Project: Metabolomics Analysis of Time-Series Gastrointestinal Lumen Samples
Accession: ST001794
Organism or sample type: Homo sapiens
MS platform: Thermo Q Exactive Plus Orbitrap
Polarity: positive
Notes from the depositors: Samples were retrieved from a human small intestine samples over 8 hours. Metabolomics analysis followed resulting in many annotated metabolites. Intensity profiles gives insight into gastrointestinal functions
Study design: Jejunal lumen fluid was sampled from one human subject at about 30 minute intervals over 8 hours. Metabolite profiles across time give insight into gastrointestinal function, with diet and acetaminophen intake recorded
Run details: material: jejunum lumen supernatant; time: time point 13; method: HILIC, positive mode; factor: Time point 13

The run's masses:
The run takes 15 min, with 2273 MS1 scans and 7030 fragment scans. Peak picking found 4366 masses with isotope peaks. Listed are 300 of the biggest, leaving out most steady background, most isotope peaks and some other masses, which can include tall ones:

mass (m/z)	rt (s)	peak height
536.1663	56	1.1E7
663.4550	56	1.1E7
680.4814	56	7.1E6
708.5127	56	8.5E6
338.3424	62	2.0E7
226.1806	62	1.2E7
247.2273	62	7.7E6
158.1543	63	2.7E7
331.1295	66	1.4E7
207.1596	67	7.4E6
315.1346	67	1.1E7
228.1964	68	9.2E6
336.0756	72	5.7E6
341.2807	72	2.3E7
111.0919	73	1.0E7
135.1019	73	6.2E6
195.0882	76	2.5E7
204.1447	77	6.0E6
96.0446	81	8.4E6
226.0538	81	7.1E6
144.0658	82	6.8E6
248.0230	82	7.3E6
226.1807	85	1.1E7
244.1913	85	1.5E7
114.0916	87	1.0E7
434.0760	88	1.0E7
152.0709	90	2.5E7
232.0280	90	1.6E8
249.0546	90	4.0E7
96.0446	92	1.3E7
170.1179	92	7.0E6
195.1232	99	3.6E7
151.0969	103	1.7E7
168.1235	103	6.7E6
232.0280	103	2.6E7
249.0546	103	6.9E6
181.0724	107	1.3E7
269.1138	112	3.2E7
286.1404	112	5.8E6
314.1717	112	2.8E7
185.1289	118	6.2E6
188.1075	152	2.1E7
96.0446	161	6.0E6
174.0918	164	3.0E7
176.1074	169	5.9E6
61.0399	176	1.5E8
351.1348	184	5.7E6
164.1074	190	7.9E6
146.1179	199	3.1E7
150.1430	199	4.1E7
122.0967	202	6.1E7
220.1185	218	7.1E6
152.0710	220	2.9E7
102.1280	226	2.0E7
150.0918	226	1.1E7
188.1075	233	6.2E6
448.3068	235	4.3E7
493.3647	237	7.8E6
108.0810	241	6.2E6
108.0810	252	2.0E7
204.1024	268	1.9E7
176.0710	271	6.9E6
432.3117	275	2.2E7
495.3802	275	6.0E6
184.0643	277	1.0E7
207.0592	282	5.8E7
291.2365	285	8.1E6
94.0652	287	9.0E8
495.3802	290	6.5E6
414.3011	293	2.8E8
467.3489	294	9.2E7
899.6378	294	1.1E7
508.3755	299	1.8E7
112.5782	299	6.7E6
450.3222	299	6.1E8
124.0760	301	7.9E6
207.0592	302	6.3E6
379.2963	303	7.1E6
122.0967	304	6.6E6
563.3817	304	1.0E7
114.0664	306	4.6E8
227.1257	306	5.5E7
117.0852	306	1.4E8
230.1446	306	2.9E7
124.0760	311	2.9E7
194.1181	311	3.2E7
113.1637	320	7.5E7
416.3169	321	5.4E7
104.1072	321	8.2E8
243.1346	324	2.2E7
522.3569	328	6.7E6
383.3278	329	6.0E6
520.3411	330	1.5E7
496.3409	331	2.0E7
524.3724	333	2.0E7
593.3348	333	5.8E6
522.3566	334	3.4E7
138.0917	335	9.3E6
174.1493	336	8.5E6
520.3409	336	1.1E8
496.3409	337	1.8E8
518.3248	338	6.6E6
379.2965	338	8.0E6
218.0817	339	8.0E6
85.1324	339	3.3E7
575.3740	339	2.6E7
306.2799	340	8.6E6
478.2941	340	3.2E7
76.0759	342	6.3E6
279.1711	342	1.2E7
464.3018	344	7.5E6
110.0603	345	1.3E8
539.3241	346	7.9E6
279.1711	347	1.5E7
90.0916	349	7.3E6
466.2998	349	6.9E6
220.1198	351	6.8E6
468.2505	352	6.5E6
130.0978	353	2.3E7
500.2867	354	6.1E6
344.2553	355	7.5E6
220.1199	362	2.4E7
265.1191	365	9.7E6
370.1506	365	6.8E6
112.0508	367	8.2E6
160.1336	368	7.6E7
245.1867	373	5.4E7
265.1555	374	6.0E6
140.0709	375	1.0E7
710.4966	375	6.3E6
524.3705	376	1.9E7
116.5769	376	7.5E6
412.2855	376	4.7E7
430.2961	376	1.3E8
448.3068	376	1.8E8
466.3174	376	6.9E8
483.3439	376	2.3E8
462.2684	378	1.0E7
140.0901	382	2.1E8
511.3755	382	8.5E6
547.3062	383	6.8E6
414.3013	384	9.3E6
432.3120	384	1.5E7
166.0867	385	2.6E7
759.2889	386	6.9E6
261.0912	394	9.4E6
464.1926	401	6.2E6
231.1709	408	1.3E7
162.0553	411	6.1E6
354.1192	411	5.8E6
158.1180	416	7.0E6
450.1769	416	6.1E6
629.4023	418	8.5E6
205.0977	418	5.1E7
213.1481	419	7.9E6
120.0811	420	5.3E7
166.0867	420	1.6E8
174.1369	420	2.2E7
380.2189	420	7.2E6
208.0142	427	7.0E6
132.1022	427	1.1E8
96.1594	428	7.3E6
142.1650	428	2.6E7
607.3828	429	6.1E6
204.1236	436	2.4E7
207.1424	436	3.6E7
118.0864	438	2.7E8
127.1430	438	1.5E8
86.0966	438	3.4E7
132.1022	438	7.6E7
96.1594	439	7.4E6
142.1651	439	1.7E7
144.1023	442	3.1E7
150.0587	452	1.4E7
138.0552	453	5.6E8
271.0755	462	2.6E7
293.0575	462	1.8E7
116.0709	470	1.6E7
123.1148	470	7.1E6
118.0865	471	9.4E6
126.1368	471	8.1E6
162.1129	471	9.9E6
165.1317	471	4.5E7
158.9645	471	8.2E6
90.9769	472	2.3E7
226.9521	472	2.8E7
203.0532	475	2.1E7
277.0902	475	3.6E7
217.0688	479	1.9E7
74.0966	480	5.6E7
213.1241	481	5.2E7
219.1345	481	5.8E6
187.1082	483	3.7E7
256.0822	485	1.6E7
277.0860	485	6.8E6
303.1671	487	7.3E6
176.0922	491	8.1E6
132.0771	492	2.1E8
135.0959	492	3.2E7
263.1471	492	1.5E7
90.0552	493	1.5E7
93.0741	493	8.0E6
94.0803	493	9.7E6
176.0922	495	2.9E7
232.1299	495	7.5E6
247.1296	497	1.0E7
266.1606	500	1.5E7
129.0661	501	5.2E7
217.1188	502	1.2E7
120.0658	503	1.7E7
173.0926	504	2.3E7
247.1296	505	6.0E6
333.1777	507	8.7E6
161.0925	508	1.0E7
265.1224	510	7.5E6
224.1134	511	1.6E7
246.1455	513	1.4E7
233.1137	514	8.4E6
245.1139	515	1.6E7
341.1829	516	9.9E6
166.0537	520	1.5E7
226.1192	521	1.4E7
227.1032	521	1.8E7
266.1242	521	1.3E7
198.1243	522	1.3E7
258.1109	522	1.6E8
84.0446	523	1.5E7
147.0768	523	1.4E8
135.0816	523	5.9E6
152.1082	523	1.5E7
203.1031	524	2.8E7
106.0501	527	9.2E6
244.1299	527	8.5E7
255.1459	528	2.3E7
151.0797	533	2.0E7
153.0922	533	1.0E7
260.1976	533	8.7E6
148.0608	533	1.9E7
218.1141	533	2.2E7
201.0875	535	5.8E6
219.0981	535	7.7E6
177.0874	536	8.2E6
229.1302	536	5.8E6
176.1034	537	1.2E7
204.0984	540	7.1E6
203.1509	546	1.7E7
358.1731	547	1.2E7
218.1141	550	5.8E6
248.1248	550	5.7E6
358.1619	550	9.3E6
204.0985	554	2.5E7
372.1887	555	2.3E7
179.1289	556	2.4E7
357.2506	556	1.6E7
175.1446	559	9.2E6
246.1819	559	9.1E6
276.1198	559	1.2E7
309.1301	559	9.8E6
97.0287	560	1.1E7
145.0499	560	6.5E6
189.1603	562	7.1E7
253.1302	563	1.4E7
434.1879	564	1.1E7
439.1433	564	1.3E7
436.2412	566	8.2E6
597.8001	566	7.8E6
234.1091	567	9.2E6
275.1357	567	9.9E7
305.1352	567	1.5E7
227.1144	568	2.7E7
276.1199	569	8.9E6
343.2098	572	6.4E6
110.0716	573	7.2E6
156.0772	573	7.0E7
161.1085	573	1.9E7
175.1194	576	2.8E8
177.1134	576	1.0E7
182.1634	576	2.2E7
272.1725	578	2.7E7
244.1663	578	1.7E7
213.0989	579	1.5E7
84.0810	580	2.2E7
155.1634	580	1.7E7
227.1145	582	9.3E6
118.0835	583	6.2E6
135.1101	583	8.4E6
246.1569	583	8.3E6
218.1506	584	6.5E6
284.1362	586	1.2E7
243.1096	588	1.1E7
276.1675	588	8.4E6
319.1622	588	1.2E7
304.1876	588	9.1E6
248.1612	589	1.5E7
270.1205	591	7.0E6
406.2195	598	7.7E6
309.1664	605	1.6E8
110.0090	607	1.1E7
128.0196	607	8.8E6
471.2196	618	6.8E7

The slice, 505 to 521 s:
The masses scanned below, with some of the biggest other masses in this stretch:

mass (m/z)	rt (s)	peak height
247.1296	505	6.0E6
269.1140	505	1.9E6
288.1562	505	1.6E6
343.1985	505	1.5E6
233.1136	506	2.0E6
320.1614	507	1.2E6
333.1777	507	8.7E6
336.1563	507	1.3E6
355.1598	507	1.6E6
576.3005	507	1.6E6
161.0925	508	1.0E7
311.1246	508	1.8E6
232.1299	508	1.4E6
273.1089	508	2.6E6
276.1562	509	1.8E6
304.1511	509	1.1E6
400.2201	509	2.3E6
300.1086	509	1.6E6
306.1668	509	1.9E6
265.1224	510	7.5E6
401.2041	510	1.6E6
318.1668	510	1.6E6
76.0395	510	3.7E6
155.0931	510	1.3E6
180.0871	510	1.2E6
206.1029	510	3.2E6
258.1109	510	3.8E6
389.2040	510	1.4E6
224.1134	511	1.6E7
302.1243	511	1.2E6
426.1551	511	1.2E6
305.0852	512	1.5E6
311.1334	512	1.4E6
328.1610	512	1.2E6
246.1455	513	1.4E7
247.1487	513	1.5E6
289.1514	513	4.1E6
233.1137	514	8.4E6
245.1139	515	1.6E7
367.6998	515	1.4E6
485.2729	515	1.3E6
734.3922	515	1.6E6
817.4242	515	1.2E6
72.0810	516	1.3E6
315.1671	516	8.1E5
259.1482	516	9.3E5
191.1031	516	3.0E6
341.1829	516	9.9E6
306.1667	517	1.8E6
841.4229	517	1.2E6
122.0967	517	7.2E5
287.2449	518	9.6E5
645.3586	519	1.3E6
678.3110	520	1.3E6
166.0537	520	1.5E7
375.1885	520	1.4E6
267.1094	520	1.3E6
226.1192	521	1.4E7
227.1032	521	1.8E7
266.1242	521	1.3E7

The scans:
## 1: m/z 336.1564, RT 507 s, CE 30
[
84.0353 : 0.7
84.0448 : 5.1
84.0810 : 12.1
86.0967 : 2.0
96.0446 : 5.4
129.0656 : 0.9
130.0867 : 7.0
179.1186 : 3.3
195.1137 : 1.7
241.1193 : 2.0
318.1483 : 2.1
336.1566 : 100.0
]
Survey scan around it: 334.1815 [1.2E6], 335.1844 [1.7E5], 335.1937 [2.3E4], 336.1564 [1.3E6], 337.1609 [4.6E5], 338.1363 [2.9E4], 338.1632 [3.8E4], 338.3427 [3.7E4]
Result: Best ion formula, uncertain: C16H22N3O5+. (p = 0.73).
Annotated peaks:
- 84.0448 C4H6NO+
- 84.0810 C5H10N+
- 86.0967 C5H12N+
- 96.0446 C5H6NO+
- 129.0656 C5H9N2O2+
- 130.0867 C6H12NO2+
- 179.1186 C10H15N2O+
- 195.1137 C10H15N2O2+
- 241.1193 C11H17N2O4+
- 336.1566 C16H22N3O5+ (precursor)

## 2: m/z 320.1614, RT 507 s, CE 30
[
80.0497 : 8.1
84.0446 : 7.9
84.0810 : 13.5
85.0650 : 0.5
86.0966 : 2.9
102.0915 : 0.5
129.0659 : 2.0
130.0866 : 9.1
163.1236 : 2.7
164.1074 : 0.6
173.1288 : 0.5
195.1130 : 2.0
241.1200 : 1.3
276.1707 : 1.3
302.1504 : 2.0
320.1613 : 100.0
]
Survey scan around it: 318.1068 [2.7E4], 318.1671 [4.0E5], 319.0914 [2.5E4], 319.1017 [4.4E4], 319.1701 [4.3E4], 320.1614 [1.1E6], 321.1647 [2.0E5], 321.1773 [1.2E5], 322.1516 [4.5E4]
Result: Best ion formula, uncertain: C16H22N3O4+. (p = 0.62).
Annotated peaks:
- 80.0497 C5H6N+
- 84.0446 C4H6NO+
- 84.0810 C5H10N+
- 86.0966 C5H12N+
- 129.0659 C5H9N2O2+
- 130.0866 C6H12NO2+
- 163.1236 C10H15N2+
- 164.1074 C10H14NO+
- 195.1130 C10H15N2O2+
- 276.1707 C15H22N3O2+
- 302.1504 C16H20N3O3+
- 320.1613 C16H22N3O4+ (precursor)

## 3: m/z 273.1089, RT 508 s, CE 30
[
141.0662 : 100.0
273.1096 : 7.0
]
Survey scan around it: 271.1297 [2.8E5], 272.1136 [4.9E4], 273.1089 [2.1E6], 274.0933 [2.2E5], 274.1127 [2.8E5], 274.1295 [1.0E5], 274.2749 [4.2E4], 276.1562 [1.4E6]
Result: Composition C11H17N2O6+; not identified further. (p = 0.95).
Annotated peaks:
- 141.0662 C6H9N2O2+
- 273.1096 C11H17N2O6+ (precursor)

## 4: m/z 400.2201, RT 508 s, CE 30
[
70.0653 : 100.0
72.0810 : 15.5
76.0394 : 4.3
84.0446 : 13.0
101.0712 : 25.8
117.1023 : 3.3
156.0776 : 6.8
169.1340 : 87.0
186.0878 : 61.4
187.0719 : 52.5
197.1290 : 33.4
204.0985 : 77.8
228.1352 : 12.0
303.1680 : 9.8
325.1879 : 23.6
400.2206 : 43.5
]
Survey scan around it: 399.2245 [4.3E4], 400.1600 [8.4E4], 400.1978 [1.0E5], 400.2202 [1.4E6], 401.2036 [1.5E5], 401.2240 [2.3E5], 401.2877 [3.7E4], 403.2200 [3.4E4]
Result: Ion C17H30N5O6+, likely [M+H]+ of C17H29N5O6; structure open. (p = 1.00). Likely class: Polypeptides.
Ranked candidates for C17H29N5O6 [M+H]+:
- CC(C)C(NC(=O)C1CCCN1)C(=O)NC(CCC(N)=O)C(=O)NCC(=O)O (in silico): 0.21
- something else: 0.79
Annotated peaks:
- 70.0653 C4H8N+
- 72.0810 C4H10N+
- 76.0394 C2H6NO2+
- 84.0446 C4H6NO+
- 101.0712 C4H9N2O+
- 156.0776 C6H10N3O2+
- 169.1340 C9H17N2O+
- 186.0878 C7H12N3O3+
- 187.0719 C7H11N2O4+
- 197.1290 C10H17N2O2+
- 204.0985 C7H14N3O4+
- 228.1352 C10H18N3O3+
- 325.1879 C15H25N4O4+
- 400.2206 C17H30N5O6+ (precursor)

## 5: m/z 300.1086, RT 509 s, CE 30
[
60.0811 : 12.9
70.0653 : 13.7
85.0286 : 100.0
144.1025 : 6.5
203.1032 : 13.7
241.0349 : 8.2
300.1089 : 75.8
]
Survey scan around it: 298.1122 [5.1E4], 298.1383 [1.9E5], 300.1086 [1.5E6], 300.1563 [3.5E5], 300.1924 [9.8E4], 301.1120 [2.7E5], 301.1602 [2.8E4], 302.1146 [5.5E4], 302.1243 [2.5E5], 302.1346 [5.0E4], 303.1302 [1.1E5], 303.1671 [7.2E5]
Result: Composition C13H18NO7+; not identified further. (p = 1.00). Likely class: Furans.
Annotated peaks:
- 60.0811 C3H10N+
- 70.0653 C4H8N+
- 85.0286 C4H5O2+
- 144.1025 C7H14NO2+
- 241.0349 C10H9O7+
- 300.1089 C13H18NO7+ (precursor)

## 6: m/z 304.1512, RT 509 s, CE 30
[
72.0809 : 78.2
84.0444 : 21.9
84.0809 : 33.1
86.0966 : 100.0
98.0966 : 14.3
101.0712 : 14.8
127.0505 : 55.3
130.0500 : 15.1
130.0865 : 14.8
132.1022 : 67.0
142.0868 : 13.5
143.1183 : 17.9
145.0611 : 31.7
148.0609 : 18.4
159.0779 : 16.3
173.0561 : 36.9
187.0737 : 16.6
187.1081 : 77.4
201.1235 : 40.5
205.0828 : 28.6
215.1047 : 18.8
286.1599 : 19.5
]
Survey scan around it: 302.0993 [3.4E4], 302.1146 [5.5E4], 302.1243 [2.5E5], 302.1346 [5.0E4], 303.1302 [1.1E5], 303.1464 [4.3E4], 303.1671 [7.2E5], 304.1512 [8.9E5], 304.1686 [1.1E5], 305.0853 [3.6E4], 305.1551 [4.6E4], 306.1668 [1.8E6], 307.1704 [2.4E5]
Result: Ion C12H22N3O6+, likely [M+H]+ of C12H21N3O6; structure open. (p = 0.91).
Ranked candidates for C12H21N3O6 [M+H]+:
- Gly-Asp-Ile, CCC(C)C(NC(=O)C(CC(=O)O)NC(=O)CN)C(=O)O: 0.08
- Gly-Asp-Leu, CC(C)CC(NC(=O)C(CC(=O)O)NC(=O)CN)C(=O)O: 0.06
- Asp-Gly-Leu, CC(C)CC(NC(=O)CNC(=O)C(N)CC(=O)O)C(=O)O: 0.03
- something else: 0.83
Annotated peaks:
- 72.0809 C4H10N+
- 84.0444 C4H6NO+
- 84.0809 C5H10N+
- 86.0966 C5H12N+
- 98.0966 C6H12N+
- 101.0712 C4H9N2O+
- 127.0505 C5H7N2O2+
- 130.0500 C5H8NO3+
- 130.0865 C6H12NO2+
- 132.1022 C6H14NO2+
- 142.0868 C7H12NO2+
- 143.1183 C7H15N2O+
- 145.0611 C5H9N2O3+
- 148.0609 C5H10NO4+
- 173.0561 C6H9N2O4+
- 187.0737 C10H9N3O+•
- 187.1081 C8H15N2O3+
- 201.1235 C9H17N2O3+
- 205.0828 C7H13N2O5+

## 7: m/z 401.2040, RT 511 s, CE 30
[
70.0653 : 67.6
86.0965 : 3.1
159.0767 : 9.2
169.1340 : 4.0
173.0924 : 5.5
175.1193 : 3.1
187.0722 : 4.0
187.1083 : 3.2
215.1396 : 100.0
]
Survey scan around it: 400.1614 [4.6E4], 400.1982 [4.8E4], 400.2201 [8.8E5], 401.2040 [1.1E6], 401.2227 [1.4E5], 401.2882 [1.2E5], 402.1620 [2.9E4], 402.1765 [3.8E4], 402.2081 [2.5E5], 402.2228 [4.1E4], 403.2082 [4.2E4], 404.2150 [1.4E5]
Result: Ion C17H29N4O7+, likely [M+H]+ of C17H28N4O7; structure open. (p = 0.95). Likely class: Polypeptides.
Ranked candidates for C17H28N4O7 [M+H]+:
- CC(C)C(NC(=O)C1CCCN1C(=O)C(CCC(=O)O)NC(=O)CN)C(=O)O (in silico): 0.13
- something else: 0.87
Annotated peaks:
- 70.0653 C4H8N+
- 159.0767 C6H11N2O3+
- 173.0924 C7H13N2O3+
- 215.1396 C10H19N2O3+

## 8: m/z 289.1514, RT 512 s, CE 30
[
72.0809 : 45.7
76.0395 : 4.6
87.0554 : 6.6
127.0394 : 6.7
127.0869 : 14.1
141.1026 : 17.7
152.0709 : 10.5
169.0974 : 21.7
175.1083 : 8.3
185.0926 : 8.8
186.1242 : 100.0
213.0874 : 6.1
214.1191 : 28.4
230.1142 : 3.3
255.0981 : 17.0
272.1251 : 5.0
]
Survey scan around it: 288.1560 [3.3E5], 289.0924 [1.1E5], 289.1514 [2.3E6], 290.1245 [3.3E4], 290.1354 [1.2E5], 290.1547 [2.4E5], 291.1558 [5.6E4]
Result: Ion C11H21N4O5+, likely [M+H]+ of C11H20N4O5; structure open. (p = 1.00).
Ranked candidates for C11H20N4O5 [M+H]+:
- Asn-Val-Gly, CC(C)C(NC(=O)C(N)CC(N)=O)C(=O)NCC(=O)O: 0.18
- something else: 0.82
Annotated peaks:
- 72.0809 C4H10N+
- 76.0395 C2H6NO2+
- 87.0554 C3H7N2O+
- 127.0394 C6H7O3+
- 127.0869 C6H11N2O+
- 141.1026 C7H13N2O+
- 152.0709 C8H10NO2+
- 169.0974 C8H13N2O2+
- 175.1083 C7H15N2O3+
- 185.0926 C8H13N2O3+
- 186.1242 C8H16N3O2+
- 213.0874 C9H13N2O4+
- 214.1191 C9H16N3O3+
- 272.1251 C11H18N3O5+

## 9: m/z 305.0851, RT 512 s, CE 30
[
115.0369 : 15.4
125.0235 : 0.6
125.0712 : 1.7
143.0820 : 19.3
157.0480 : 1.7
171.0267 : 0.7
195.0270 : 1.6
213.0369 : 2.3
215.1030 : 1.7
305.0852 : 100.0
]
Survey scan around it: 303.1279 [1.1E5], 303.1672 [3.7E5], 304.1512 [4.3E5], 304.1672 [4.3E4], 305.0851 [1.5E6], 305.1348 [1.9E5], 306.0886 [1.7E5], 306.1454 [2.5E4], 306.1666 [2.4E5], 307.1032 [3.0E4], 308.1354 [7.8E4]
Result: Ion C10H18NaO9+, likely [M+Na]+ of C10H18O9; structure open.

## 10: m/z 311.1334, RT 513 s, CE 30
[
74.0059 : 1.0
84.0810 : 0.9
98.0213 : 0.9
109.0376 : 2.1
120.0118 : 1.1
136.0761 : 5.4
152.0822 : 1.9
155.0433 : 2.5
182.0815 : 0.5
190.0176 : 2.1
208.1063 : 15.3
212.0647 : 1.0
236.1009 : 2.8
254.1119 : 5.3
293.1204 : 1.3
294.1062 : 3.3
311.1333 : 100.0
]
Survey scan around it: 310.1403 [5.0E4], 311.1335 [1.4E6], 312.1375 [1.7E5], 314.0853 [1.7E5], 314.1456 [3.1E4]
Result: Appears at about the same time as scan 8, and together they fit one molecule, C11H20N4O5, as [M+H]+ there and [M+Na]+ here. That would make the ion C11H20N4NaO5+.
Ranked candidates for C11H20N4O5 [M+Na]+:
- Val-Asn-Gly, CC(C)C(N)C(=O)NC(CC(N)=O)C(=O)NCC(=O)O: 0.35
- something else: 0.65
Annotated peaks:
- 84.0810 C5H10N+
- 98.0213 C2H5NNaO2+
- 109.0376 C3H6N2NaO+
- 136.0761 C8H10NO+
- 152.0822 C7H10N3O+
- 155.0433 C4H8N2NaO3+
- 208.1063 C8H15N3NaO2+
- 212.0647 C6H11N3NaO4+
- 236.1009 C9H15N3NaO3+
- 254.1119 C9H17N3NaO4+
- 294.1062 C11H17N3NaO5+
- 311.1333 C11H20N4NaO5+ (precursor)

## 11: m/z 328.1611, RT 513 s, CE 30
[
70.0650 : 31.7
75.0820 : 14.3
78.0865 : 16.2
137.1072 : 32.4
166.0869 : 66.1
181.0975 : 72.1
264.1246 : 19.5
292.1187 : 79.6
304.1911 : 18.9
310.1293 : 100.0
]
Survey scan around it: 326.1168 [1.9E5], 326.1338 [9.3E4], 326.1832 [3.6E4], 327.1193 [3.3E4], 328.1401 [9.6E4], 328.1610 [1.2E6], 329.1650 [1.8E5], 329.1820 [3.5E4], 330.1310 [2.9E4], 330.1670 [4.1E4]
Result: Fragments with one fitting formula: 137.1072 C8H13N2+, 70.0650 C4H8N+. Often a marker: 70.0650 (proline immonium); isomers are possible.

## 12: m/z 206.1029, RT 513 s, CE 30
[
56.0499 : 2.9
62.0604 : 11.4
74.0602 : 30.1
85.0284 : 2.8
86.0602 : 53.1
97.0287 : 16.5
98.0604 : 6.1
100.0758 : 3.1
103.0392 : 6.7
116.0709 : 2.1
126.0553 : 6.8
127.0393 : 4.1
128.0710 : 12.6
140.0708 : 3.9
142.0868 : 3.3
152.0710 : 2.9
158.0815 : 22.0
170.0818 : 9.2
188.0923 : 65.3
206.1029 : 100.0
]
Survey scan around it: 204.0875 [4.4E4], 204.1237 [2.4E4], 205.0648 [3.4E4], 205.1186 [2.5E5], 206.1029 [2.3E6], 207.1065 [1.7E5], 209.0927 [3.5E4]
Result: Composition C8H16NO5+; not identified further. (p = 0.99). Likely class: Organooxygen compounds.
Annotated peaks:
- 56.0499 C3H6N+
- 62.0604 C2H8NO+
- 74.0602 C3H8NO+
- 85.0284 C4H5O2+
- 86.0602 C4H8NO+
- 97.0287 C5H5O2+
- 98.0604 C5H8NO+
- 100.0758 C5H10NO+
- 103.0392 C4H7O3+
- 126.0553 C6H8NO2+
- 127.0393 C6H7O3+
- 128.0710 C6H10NO2+
- 140.0708 C7H10NO2+
- 142.0868 C7H12NO2+
- 152.0710 C8H10NO2+
- 158.0815 C7H12NO3+
- 170.0818 C8H12NO3+
- 188.0923 C8H14NO4+
- 206.1029 C8H16NO5+ (precursor)

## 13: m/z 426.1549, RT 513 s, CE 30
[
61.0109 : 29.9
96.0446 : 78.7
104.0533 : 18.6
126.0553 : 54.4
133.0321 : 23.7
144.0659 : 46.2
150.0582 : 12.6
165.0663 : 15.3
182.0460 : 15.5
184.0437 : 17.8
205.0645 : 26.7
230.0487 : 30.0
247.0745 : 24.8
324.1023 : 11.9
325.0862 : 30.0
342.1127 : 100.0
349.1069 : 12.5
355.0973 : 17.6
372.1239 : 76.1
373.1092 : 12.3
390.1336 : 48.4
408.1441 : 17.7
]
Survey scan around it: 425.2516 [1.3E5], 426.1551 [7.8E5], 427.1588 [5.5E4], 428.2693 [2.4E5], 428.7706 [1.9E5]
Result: Ion C15H28N3O9S+, likely [M+H]+ of C15H27N3O9S; structure open. (p = 0.96).
Annotated peaks:
- 61.0109 C2H5S+
- 96.0446 C5H6NO+
- 104.0533 C4H10NS+
- 126.0553 C6H8NO2+
- 133.0321 C5H9O2S+
- 144.0659 C6H10NO3+
- 150.0582 C5H12NO2S+
- 165.0663 C8H9N2O2+
- 182.0460 C8H8NO4+
- 184.0437 C8H10NO2S+
- 230.0487 C9H12NO4S+
- 247.0745 C9H15N2O4S+
- 324.1023 C14H18N3O4S+
- 325.0862 C14H17N2O5S+
- 342.1127 C14H20N3O5S+
- 349.1069 C13H21N2O7S+
- 355.0973 C15H19N2O6S+
- 372.1239 C15H22N3O6S+
- 390.1336 C15H24N3O7S+
- 408.1441 C15H26N3O8S+

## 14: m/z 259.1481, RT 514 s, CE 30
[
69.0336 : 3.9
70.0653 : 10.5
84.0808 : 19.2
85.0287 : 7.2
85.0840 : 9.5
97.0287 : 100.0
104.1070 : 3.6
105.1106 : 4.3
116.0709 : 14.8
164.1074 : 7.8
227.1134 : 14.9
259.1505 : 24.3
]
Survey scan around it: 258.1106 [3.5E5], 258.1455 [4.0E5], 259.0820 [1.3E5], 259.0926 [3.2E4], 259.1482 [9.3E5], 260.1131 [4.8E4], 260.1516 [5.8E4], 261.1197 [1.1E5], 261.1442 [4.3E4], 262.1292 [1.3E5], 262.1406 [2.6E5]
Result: Level 4: C12H23N2O2S+.
Annotated peaks:
- 70.0653 C4H8N+
- 84.0808 C5H10N+
- 85.0287 C4H5O2+
- 97.0287 C5H5O2+
- 116.0709 C5H10NO2+
- 164.1074 C10H14NO+
- 259.1505 C12H23N2O2S+ (precursor)

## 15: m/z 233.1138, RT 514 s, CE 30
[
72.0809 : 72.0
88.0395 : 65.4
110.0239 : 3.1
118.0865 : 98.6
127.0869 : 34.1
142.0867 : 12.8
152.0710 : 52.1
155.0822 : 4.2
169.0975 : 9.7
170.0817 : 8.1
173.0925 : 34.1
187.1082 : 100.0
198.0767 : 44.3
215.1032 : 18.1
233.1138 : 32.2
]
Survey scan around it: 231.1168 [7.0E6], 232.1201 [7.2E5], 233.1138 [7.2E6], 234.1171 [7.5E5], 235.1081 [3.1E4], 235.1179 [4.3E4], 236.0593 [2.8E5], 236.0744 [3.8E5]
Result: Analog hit: aspartylleucine | CC(C)CC(NC(=O)C(N)CC(=O)O)C(=O)O | [M+H]+ | delta -14.0157 | -CH2. Ion C9H17N2O5+, neutral C9H16N2O5. Most simply one CH2 fewer (demethylated form or lower homolog), position undetermined. Treat the relationship as a lead only.
Annotated peaks:
- 72.0809 C4H10N+
- 88.0395 C3H6NO2+
- 110.0239 C5H4NO2+
- 118.0865 C5H12NO2+
- 127.0869 C6H11N2O+
- 142.0867 C7H12NO2+
- 152.0710 C8H10NO2+
- 155.0822 C7H11N2O2+
- 169.0975 C8H13N2O2+
- 170.0817 C8H12NO3+
- 173.0925 C7H13N2O3+
- 187.1082 C8H15N2O3+
- 198.0767 C9H12NO4+
- 215.1032 C9H15N2O4+
- 233.1138 C9H17N2O5+ (precursor)

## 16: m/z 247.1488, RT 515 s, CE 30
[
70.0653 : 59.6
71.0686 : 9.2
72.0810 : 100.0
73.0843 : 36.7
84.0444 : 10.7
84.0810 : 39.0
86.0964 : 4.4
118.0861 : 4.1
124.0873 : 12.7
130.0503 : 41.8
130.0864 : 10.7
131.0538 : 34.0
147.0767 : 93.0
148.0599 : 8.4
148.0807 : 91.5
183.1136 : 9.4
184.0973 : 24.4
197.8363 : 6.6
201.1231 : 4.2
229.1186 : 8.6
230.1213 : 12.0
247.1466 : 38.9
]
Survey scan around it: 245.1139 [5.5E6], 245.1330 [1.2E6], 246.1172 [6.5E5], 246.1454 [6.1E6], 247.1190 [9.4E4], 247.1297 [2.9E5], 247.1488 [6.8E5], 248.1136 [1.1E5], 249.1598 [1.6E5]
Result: Tentatively H-Val-Gln-OH, CC(C)C(N)C(=O)NC(CCC(N)=O)C(=O)O or a related isomer (C10H19N3O4, [M+H]+). (p = 0.59) Likely class: Carboxylic acids and derivatives. What was isolated is the M+1 isotope of that ion.

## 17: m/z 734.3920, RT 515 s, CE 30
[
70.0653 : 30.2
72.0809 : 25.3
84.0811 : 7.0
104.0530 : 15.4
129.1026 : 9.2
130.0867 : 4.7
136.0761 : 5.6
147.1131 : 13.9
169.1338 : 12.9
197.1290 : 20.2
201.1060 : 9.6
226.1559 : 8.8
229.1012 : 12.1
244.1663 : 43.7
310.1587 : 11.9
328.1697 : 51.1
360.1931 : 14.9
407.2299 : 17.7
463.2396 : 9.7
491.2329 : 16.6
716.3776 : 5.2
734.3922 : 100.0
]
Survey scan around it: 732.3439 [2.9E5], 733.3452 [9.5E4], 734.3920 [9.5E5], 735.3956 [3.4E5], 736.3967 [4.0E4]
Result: Ion C35H56N7O8S+, likely [M+H]+ of C35H55N7O8S; structure open. (p = 0.99). Likely class: Polypeptides.
Ranked candidates for C35H55N7O8S [M+H]+:
- CSCCC(N)C(=O)N1CCCC1C(=O)NC(C(=O)NC(Cc1ccc(O)cc1)C(=O)N1CCCC1C(=O)NC(CCCCN)C(=O)O)C(C)C (in silico): 0.14
- something else: 0.86
Annotated peaks:
- 70.0653 C4H8N+
- 72.0809 C4H10N+
- 84.0811 C5H10N+
- 104.0530 C4H10NS+
- 129.1026 C6H13N2O+
- 130.0867 C6H12NO2+
- 136.0761 C8H10NO+
- 147.1131 C6H15N2O2+
- 169.1338 C9H17N2O+
- 197.1290 C10H17N2O2+
- 201.1060 C9H17N2OS+
- 226.1559 C11H20N3O2+
- 244.1663 C11H22N3O3+
- 310.1587 C15H24N3O2S+
- 407.2299 C20H31N4O5+
- 491.2329 C24H35N4O5S+
- 734.3922 C35H56N7O8S+ (precursor)

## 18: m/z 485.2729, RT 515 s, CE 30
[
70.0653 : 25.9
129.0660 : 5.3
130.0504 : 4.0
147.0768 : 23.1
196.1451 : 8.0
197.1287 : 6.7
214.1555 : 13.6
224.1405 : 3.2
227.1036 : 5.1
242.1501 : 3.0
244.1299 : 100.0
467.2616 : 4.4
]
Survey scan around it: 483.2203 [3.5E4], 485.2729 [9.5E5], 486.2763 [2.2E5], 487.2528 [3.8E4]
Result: Ion C21H37N6O7+, likely [M+H]+ of C21H36N6O7; structure open. (p = 1.00).
Ranked candidates for C21H36N6O7 [M+H]+:
- CCC(C)C(NC(=O)C(N)CCC(N)=O)C(=O)N1CCCC1C(=O)NC(CCC(N)=O)C(=O)O (in silico): 0.06
- CC(C)CC(NC(=O)C(N)CCC(N)=O)C(=O)N1CCCC1C(=O)NC(CCC(N)=O)C(=O)O (in silico): 0.05
- something else: 0.89
Annotated peaks:
- 70.0653 C4H8N+
- 129.0660 C5H9N2O2+
- 147.0768 C5H11N2O3+
- 196.1451 C10H18N3O+
- 197.1287 C10H17N2O2+
- 214.1555 C10H20N3O2+
- 244.1299 C10H18N3O4+
- 467.2616 C21H35N6O6+

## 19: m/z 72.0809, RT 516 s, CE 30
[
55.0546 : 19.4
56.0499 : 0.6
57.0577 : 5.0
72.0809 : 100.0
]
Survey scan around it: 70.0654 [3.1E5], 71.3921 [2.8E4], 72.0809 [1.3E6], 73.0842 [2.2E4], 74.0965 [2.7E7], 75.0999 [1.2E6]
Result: Composition C4H10N+; not identified further. (p = 1.00).
Annotated peaks:
- 55.0546 C4H7+
- 72.0809 C4H10N+ (precursor)

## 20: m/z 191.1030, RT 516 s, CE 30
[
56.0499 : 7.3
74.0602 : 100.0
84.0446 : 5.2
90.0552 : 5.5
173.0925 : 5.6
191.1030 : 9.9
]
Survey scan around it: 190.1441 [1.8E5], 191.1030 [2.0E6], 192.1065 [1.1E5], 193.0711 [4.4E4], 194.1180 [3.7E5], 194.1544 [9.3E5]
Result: Tentatively H-thr-ala-oh, CC(NC(=O)C(N)C(C)O)C(=O)O or a related isomer (C7H14N2O4, [M+H]+). (p = 0.65). Likely class: Carboxylic acids and derivatives.
Annotated peaks:
- 56.0499 C3H6N+
- 74.0602 C3H8NO+
- 84.0446 C4H6NO+
- 90.0552 C3H8NO2+
- 173.0925 C7H13N2O3+
- 191.1030 C7H15N2O4+ (precursor)

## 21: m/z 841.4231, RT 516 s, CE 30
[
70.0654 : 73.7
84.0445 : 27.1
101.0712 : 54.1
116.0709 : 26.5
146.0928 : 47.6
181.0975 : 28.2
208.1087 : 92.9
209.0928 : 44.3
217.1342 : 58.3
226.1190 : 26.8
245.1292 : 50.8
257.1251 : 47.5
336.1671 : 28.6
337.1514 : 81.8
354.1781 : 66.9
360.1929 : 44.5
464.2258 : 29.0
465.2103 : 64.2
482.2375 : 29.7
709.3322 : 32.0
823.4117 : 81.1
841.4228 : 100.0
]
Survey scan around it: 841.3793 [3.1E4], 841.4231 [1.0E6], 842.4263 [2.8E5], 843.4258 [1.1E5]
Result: Losses from the precursor: H2O to 823.4117. Fragments with one fitting formula: 146.0928 C5H12N3O2+, 116.0709 C5H10NO2+, 101.0712 C4H9N2O+, 84.0445 C4H6NO+, 70.0654 C4H8N+. Often a marker: 84.0445 (glutamate or glutamine fragment), 70.0654 (proline immonium); isomers are possible.

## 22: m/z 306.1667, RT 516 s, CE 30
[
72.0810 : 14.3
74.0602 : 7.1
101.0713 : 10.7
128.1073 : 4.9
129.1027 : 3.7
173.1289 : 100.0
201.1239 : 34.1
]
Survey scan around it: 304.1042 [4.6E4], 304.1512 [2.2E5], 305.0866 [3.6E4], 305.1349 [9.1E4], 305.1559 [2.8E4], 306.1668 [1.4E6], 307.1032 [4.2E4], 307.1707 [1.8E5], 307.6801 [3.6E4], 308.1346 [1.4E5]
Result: Ion C12H24N3O6+, likely [M+H]+ of C12H23N3O6; structure open. (p = 1.00). Likely class: Polypeptides.
Ranked candidates for C12H23N3O6 [M+H]+:
- Thr-Val-Ser, CC(C)C(NC(=O)C(N)C(C)O)C(=O)NC(CO)C(=O)O: 0.49
- something else: 0.51
Annotated peaks:
- 72.0810 C4H10N+
- 74.0602 C3H8NO+
- 101.0713 C4H9N2O+
- 128.1073 C7H14NO+
- 173.1289 C8H17N2O2+
- 201.1239 C9H17N2O3+

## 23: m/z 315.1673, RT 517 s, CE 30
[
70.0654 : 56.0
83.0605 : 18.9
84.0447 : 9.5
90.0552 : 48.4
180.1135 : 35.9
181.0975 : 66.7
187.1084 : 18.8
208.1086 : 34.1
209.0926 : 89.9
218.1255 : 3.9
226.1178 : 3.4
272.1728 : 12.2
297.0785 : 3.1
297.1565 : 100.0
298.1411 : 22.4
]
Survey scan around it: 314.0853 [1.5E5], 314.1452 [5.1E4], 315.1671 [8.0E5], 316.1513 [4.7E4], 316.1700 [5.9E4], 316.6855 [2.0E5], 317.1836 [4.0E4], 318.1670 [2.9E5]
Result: Ion C13H23N4O5+, likely [M+H]+ of C13H22N4O5; structure open. (p = 0.99).
Annotated peaks:
- 70.0654 C4H8N+
- 83.0605 C4H7N2+
- 84.0447 C4H6NO+
- 90.0552 C3H8NO2+
- 180.1135 C9H14N3O+
- 181.0975 C9H13N2O2+
- 187.1084 C8H15N2O3+
- 208.1086 C10H14N3O2+
- 209.0926 C10H13N2O3+
- 297.1565 C13H21N4O4+
- 298.1411 C13H20N3O5+

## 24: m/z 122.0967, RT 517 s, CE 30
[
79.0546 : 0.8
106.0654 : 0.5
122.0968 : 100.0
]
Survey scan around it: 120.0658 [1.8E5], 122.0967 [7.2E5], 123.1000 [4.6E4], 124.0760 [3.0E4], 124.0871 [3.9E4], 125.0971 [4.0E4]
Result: Ion C8H12N+, likely [M+H]+ of C8H11N; structure open. A better scan would help confirm this. (p = 0.90).
Ranked candidates for C8H11N [M+H]+:
- 5-Ethyl-2-methylpyridine, CCc1ccc(C)nc1: 0.37
- 2-Ethylaniline, CCc1ccccc1N: 0.11
- 4-ethylaniline, CCc1ccc(N)cc1: 0.07
- something else: 0.45
Annotated peaks:
- 79.0546 C6H7+
- 106.0654 C7H8N+
- 122.0968 C8H12N+ (precursor)

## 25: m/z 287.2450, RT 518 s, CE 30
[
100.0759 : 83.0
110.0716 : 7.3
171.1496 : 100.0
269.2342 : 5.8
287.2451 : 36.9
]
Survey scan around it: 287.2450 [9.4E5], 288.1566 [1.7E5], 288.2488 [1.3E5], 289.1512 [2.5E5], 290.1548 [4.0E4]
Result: [M+H]+ of C14H30N4O2, probably N1,N12-Diacetylspermine, CC(=O)NCCCNCCCCNCCCNC(C)=O. (p = 0.72).
Ranked candidates for C14H30N4O2 [M+H]+:
- N1,N12-Diacetylspermine, CC(=O)NCCCNCCCCNCCCNC(C)=O: 0.72
- something else: 0.28
Annotated peaks:
- 100.0759 C5H10NO+ (*CCCNC(C)=O)
- 110.0716 C5H8N3+
- 171.1496 C9H19N2O+ (*CCCCNCCCNC(C)=O)
- 269.2342 C14H29N4O+
- 287.2451 C14H31N4O2+ (precursor)

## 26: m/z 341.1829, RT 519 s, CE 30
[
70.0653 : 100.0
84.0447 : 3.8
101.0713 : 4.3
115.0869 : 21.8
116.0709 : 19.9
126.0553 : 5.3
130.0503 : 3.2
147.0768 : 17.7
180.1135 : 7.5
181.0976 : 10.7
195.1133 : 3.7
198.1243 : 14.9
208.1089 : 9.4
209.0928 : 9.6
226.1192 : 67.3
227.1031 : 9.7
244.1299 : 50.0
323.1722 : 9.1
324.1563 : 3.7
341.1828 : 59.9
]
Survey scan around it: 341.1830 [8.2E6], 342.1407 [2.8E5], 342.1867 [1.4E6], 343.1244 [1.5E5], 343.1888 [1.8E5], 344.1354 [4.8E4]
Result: [M+H]+ of C15H24N4O5; probably Pro-Pro-Gln, NC(=O)CCC(NC(=O)C1CCCN1C(=O)C1CCCN1)C(=O)O or a near isomer. (p = 0.74). Likely class: Polypeptides.
Annotated peaks:
- 70.0653 C4H8N+
- 101.0713 C4H9N2O+
- 115.0869 C5H11N2O+
- 116.0709 C5H10NO2+
- 126.0553 C6H8NO2+
- 147.0768 C5H11N2O3+
- 180.1135 C9H14N3O+
- 181.0976 C9H13N2O2+
- 198.1243 C9H16N3O2+
- 208.1089 C10H14N3O2+
- 209.0928 C10H13N2O3+
- 226.1192 C10H16N3O3+
- 227.1031 C10H15N2O4+
- 244.1299 C10H18N3O4+
- 323.1722 C15H23N4O4+
- 341.1828 C15H25N4O5+ (precursor)

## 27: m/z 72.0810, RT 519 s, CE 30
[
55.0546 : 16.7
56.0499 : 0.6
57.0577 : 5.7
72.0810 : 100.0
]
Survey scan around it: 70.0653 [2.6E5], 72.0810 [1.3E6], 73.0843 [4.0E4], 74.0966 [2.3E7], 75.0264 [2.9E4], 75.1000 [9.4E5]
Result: Ion C4H10N+, likely [M+H]+ of C4H9N; structure open. (p = 0.86).
Annotated peaks:
- 55.0546 C4H7+
- 72.0810 C4H10N+ (precursor)

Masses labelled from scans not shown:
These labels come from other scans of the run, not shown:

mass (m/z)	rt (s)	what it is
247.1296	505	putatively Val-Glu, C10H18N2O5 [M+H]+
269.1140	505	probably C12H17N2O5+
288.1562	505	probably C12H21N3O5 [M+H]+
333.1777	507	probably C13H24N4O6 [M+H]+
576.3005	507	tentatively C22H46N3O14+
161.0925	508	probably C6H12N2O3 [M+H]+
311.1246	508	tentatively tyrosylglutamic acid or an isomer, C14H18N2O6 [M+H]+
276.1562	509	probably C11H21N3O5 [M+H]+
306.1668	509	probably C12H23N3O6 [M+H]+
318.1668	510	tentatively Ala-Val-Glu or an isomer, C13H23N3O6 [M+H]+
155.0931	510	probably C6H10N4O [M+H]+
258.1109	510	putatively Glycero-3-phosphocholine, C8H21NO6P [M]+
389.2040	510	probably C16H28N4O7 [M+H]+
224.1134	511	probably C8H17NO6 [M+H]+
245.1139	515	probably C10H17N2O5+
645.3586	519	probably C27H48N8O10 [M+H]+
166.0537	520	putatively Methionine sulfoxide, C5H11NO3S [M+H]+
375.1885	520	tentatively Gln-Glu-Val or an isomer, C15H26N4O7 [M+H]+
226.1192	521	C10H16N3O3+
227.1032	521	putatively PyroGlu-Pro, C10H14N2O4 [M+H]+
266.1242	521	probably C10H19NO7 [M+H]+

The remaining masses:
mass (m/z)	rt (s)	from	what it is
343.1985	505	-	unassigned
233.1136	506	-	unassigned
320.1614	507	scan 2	tentatively C16H22N3O4+
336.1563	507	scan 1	tentatively C16H22N3O5+
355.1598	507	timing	probably [M+Na]+ of the molecule that gives 333.1777 (C13H24N4O6)
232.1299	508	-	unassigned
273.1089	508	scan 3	C11H17N2O6+
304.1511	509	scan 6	probably C12H21N3O6 [M+H]+
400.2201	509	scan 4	probably C17H29N5O6 [M+H]+
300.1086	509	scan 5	C13H18NO7+
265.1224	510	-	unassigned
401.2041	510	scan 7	probably C17H28N4O7 [M+H]+
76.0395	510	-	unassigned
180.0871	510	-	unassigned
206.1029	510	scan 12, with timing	probably [M+H-H2O]+ of the molecule that gives 224.1134 (C8H17NO6)
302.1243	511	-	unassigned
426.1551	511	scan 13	probably C15H27N3O9S [M+H]+
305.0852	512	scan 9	probably C10H18O9 [M+Na]+
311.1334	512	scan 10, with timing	probably [M+Na]+ of the molecule that gives 289.1514 (C11H20N4O5)
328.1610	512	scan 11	unassigned
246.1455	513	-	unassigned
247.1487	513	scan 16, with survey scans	probably an isotope peak of 246.1455
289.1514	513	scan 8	probably C11H20N4O5 [M+H]+
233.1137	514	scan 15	probably C9H16N2O5 [M+H]+
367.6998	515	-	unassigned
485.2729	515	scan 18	probably C21H36N6O7 [M+H]+
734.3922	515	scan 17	probably C35H55N7O8S [M+H]+
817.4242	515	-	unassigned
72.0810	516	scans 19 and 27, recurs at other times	probably C4H9N [M+H]+ (perhaps background, or a peak's tail)
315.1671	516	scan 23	probably C13H22N4O5 [M+H]+
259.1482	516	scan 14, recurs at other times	C12H23N2O2S+ (perhaps background, or a peak's tail)
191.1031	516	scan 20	tentatively H-thr-ala-oh or an isomer, C7H14N2O4 [M+H]+
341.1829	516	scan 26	likely Pro-Pro-Gln or an isomer, C15H24N4O5 [M+H]+
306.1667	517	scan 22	probably C12H23N3O6 [M+H]+
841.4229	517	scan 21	unassigned
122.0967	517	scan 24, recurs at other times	probably C8H11N [M+H]+ (perhaps background, or a peak's tail)
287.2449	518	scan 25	likely N1,N12-Diacetylspermine, C14H30N4O2 [M+H]+
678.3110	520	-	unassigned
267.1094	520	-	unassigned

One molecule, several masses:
- At 507 s, 2 masses probably come from one molecule, C13H24N4O6: 333.1777 [M+H]+ and 355.1598 [M+Na]+.
- At 511 s, 2 masses probably come from one molecule, C8H17NO6: 224.1134 [M+H]+ and 206.1029 [M+H-H2O]+.
- At 513 s, 2 masses probably come from one molecule, C11H20N4O5: 289.1514 [M+H]+ and 311.1334 [M+Na]+.